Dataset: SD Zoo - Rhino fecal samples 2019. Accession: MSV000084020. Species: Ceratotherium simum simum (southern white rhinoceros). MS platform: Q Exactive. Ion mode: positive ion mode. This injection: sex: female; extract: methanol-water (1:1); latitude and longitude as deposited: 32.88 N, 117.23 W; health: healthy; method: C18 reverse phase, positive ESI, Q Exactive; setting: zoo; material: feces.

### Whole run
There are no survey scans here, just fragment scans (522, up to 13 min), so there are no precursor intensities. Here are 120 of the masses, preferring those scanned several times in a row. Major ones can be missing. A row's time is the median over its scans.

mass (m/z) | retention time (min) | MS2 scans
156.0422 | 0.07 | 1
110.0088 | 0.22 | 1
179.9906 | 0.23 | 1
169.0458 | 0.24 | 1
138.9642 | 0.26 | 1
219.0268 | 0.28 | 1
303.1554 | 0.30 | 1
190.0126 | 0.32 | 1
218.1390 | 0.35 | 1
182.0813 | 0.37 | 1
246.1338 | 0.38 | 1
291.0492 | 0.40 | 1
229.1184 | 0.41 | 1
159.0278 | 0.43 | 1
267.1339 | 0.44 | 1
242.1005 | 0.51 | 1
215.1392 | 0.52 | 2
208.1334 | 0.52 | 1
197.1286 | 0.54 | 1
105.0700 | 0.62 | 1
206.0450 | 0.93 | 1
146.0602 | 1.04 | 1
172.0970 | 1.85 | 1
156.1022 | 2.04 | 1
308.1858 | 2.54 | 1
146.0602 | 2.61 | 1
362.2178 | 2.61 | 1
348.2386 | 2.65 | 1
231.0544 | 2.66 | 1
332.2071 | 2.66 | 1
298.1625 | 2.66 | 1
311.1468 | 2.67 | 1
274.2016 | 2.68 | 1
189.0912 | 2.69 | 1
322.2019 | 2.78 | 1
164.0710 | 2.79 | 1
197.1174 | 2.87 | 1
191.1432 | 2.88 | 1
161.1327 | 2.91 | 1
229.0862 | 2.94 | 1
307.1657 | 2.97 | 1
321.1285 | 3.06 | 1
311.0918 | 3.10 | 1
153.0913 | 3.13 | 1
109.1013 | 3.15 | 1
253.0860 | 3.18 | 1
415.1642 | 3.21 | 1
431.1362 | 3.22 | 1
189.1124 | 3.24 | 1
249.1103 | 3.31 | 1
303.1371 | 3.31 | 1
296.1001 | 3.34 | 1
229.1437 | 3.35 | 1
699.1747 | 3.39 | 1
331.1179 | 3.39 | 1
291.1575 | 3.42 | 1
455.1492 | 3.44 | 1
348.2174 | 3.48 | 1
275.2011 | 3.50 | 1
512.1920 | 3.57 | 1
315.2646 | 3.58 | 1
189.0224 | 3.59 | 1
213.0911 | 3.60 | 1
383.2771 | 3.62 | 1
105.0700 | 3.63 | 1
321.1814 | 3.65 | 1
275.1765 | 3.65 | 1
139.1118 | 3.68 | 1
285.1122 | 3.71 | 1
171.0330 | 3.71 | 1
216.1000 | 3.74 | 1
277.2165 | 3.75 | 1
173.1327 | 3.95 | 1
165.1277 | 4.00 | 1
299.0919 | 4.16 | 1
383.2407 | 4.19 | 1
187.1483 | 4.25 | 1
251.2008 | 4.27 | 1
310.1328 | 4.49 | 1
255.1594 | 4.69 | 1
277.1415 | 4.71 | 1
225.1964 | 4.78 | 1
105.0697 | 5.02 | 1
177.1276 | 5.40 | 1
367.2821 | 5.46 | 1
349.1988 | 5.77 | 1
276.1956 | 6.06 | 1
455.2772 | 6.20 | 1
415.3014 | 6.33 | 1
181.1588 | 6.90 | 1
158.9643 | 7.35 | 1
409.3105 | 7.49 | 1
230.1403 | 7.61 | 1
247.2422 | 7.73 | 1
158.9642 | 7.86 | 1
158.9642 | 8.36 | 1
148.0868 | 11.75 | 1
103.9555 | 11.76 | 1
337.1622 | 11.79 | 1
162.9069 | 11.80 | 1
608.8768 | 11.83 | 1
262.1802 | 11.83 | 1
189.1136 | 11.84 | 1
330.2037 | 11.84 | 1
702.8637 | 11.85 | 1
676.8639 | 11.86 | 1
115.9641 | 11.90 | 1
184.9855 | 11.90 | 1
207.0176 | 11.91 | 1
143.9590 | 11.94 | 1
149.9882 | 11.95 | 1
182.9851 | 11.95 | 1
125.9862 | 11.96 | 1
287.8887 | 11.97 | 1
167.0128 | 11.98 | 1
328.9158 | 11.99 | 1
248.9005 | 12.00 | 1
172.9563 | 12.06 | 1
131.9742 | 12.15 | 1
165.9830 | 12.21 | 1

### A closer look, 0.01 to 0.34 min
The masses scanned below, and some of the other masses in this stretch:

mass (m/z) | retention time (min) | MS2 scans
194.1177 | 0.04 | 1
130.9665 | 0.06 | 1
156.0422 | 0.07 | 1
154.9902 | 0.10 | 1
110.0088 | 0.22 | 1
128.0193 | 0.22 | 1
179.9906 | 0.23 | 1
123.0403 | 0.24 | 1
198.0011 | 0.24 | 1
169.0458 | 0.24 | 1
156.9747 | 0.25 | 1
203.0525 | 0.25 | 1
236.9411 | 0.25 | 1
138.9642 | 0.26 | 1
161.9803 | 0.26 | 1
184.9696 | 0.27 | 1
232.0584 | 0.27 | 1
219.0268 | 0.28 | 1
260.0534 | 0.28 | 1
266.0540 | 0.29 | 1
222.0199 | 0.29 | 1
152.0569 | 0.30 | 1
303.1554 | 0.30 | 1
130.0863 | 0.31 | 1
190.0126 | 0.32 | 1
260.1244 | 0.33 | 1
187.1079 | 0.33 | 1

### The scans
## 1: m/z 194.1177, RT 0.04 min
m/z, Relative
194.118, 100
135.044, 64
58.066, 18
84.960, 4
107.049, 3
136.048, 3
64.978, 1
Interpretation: [M]+ of C11H16NO2; best candidate, uncertain: (4-carboxyphenyl)methyl-trimethylazanium, C[N+](C)(C)Cc1ccc(C(=O)O)cc1.
Chance of each structure for C11H16NO2 [M]+:
(4-carboxyphenyl)methyl-trimethylazanium, C[N+](C)(C)Cc1ccc(C(=O)O)cc1, p=0.58
(3-carboxyphenyl)methyl-trimethylazanium, C[N+](C)(C)Cc1cccc(C(=O)O)c1, p=0.06
not listed, p=0.36
Annotated peaks:
194.118 C11H16NO2+ precursor
135.044 C8H7O2+
107.049 C7H7O+
58.066 C3H8N+

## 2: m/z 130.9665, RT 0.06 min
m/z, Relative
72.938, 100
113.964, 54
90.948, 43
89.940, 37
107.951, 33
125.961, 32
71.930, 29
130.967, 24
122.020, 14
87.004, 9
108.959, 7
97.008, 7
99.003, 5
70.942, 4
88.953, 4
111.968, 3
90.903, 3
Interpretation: Reads as inorganic or metal-containing ion.

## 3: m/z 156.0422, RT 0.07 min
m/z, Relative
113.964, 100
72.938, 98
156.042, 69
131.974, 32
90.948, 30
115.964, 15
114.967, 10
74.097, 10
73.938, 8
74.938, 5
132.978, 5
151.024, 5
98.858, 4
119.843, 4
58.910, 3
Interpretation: Reads as inorganic or metal-containing ion. A better scan would help confirm this.

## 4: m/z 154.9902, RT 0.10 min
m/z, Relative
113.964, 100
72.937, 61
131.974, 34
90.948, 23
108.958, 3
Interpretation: Reads as inorganic or metal-containing ion.

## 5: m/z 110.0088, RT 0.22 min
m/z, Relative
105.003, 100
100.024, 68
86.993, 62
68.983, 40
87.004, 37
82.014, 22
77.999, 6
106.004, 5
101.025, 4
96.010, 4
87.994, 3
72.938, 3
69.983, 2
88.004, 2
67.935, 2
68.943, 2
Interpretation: Likely magnesium adduct ion: MgC3H4NO2+.

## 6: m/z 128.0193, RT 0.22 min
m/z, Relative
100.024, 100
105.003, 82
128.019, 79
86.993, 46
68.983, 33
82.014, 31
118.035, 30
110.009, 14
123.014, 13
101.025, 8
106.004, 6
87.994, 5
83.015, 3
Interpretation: Likely magnesium adduct ion: MgC3H6NO3+.

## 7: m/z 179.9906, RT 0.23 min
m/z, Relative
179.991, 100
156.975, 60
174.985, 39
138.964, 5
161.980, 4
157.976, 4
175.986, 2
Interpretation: Reads as inorganic or metal-containing ion.

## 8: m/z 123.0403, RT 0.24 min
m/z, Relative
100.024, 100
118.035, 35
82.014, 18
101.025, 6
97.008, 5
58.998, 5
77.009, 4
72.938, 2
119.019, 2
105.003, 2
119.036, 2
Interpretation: Likely magnesium adduct ion: MgC4H7N2O+.

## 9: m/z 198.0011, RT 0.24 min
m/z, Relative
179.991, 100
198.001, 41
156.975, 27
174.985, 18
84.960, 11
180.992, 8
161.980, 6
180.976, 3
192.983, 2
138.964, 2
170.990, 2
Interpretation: Likely formula C5H5NO6 ([M+Na]+, ion C5H5NNaO6+).
Chance of each structure for C5H5NO6 [M+Na]+:
N=C(C(=O)O)C(C(=O)O)C(=O)O (in silico), p=0.11
O=C1NC(=O)C(O)(O)C(O)=C1O (in silico), p=0.04
not listed, p=0.85
Annotated peaks:
198.001 C5H5NNaO6+ precursor
179.991 C5H3NNaO5+
156.975 C3H2NaO6+

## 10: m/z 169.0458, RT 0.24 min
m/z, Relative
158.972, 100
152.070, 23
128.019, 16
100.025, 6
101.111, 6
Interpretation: Likely magnesium adduct ion: MgC5H9N2O3+. A better scan would help confirm this.

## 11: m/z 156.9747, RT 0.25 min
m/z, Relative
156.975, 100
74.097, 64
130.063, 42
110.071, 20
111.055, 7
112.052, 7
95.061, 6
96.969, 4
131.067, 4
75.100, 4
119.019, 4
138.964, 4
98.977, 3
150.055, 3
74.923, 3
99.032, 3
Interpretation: Tentative composition C3H2NaO6+. Possibly formed in the source.

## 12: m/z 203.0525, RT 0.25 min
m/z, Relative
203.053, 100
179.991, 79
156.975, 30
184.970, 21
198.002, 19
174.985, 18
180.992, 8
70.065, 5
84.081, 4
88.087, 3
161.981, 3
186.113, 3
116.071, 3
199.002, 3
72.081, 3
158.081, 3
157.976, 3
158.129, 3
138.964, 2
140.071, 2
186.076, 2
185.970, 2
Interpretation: Tentative composition C6H12NaO6+. A better scan would help confirm this. Some main peaks are unassigned, so the spectrum may be mixed.

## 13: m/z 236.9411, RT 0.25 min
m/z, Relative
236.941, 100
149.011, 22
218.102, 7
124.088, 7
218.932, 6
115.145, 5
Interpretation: Reads as inorganic or metal-containing ion. A better scan would help confirm this.

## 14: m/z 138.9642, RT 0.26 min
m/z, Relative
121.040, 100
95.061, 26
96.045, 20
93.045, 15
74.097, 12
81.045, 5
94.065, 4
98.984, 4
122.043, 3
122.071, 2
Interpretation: Unknown.

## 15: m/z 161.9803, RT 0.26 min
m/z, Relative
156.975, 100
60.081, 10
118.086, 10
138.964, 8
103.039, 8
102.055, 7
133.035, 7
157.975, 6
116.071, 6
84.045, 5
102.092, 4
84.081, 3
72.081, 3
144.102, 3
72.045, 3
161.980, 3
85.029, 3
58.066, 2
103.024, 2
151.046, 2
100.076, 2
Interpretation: No confident match or formula.

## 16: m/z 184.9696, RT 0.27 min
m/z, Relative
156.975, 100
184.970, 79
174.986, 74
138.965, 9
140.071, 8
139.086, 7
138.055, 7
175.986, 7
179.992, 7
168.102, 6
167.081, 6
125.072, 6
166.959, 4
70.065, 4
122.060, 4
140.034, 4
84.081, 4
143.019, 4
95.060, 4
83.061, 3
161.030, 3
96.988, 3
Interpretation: Reads as inorganic or metal-containing ion. A better scan would help confirm this.

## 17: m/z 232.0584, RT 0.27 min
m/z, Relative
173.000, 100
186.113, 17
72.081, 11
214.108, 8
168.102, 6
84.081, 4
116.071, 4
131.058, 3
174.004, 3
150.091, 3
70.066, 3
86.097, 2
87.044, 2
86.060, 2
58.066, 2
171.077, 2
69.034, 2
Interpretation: Tentative composition C7H15KNO5+. Another ion of the same compound would help confirm this. Some main peaks are unassigned, so the spectrum may be mixed.

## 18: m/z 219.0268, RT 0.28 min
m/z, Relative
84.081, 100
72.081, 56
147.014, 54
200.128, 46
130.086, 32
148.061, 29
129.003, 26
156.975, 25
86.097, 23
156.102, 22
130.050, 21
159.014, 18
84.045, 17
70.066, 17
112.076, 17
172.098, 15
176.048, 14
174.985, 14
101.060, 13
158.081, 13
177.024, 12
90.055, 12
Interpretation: Fragments with one fitting formula: 130.050 C5H8NO3+, 90.055 C3H8NO2+, 84.045 C4H6NO+, 70.066 C4H8N+.

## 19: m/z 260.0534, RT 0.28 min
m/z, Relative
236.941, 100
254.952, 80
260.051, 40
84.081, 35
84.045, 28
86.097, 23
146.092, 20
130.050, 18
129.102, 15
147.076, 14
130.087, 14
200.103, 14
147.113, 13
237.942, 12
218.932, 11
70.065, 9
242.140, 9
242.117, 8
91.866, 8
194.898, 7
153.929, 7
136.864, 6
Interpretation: Tentative composition C8H15KNO6+. Another ion of the same compound would help confirm this.

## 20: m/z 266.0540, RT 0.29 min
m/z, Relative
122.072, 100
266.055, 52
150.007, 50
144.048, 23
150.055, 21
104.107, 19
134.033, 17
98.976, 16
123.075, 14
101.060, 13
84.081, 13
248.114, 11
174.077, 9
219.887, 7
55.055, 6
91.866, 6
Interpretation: [M+K]+ of C9H13N3O4; best candidate, uncertain: Deoxycytidine, N=c1ccn(C2CC(O)C(CO)O2)c(O)n1.
Chance of each structure for C9H13N3O4 [M+K]+:
Deoxycytidine, N=c1ccn(C2CC(O)C(CO)O2)c(O)n1, p=0.56
not listed, p=0.44
Annotated peaks:
266.055 C9H13KN3O4+ precursor
174.077 C7H12NO4+
150.055 C8H8NO2+
150.007 C4H5KN3O+
122.072 C6H8N3+
101.060 C5H9O2+
84.081 C5H10N+
55.055 C4H7+

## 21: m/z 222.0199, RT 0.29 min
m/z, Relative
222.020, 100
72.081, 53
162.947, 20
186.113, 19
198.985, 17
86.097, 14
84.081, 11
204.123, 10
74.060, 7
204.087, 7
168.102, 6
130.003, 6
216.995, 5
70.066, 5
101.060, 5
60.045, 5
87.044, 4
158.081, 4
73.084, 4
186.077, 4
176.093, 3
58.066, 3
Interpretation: Tentative composition C5H13KNO4S+. This spectrum alone may not be enough to confirm it.
Chance of each structure for C5H13NO4S [M+K]+:
choline sulfate, C[N+](C)(C)CCOS(=O)(=O)[O-], p=0.41
not listed, p=0.59
Annotated peaks:
222.020 C5H13KNO4S+ precursor
162.947 C2H4KO4S+
101.060 C5H9O2+
87.044 C4H7O2+
86.097 C5H12N+
84.081 C5H10N+
74.060 C3H8NO+
72.081 C4H10N+
70.066 C4H8N+
60.045 C2H6NO+
58.066 C3H8N+

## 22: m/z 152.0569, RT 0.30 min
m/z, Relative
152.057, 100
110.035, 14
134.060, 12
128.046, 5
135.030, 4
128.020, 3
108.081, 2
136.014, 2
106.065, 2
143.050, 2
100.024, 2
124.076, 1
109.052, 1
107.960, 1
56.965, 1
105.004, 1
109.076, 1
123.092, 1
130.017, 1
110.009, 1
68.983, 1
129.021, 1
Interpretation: Ion formula C5H6N5O+; adduct and structure open.

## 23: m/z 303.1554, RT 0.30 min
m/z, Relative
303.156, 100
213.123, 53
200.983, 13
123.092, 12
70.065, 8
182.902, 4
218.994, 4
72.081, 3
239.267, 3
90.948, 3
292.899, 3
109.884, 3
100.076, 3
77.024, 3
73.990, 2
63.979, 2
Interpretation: Ion formula C13H23N2O6+; adduct and structure open. A better scan would help confirm this.
Annotated peaks:
303.156 C13H23N2O6+ precursor
213.123 C10H17N2O3+
123.092 C7H11N2+
100.076 C5H10NO+
77.024 C2H5O3+
72.081 C4H10N+
70.065 C4H8N+

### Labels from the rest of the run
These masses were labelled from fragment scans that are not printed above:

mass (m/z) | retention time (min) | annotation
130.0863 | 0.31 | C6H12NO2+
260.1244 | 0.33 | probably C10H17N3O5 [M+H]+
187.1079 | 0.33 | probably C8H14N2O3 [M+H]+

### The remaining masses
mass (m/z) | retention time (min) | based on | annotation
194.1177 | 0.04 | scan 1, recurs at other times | tentatively (4-carboxyphenyl)methyl-trimethylazanium, C11H16NO2 [M]+, usually a lab contaminant (perhaps background, or a peak's tail)
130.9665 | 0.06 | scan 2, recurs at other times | probably an inorganic or metal-containing ion (perhaps background, or a peak's tail)
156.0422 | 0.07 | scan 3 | probably an inorganic or metal-containing ion
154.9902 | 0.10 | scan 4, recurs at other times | probably an inorganic or metal-containing ion (perhaps background, or a peak's tail)
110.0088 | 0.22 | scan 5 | probably a magnesium adduct ion
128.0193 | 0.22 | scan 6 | probably a magnesium adduct ion
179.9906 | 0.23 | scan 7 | probably an inorganic or metal-containing ion
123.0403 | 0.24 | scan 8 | probably a magnesium adduct ion
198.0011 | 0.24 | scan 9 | probably C5H5NO6 [M+Na]+
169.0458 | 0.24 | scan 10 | probably a magnesium adduct ion
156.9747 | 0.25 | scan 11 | tentatively C3H2NaO6+
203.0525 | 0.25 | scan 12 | tentatively C6H12NaO6+ (the spectrum may be mixed)
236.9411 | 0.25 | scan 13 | probably an inorganic or metal-containing ion
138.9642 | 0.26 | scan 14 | no label
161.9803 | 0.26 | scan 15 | no label
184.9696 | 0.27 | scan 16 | probably an inorganic or metal-containing ion
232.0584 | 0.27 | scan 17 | tentatively C7H15KNO5+ (the spectrum may be mixed)
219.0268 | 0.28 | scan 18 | no label
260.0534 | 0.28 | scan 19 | tentatively C8H15KNO6+
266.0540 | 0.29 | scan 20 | tentatively Deoxycytidine, C9H13N3O4 [M+K]+
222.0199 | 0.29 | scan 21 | tentatively C5H13KNO4S+
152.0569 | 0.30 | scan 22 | probably C5H6N5O+
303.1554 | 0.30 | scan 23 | probably C13H23N2O6+
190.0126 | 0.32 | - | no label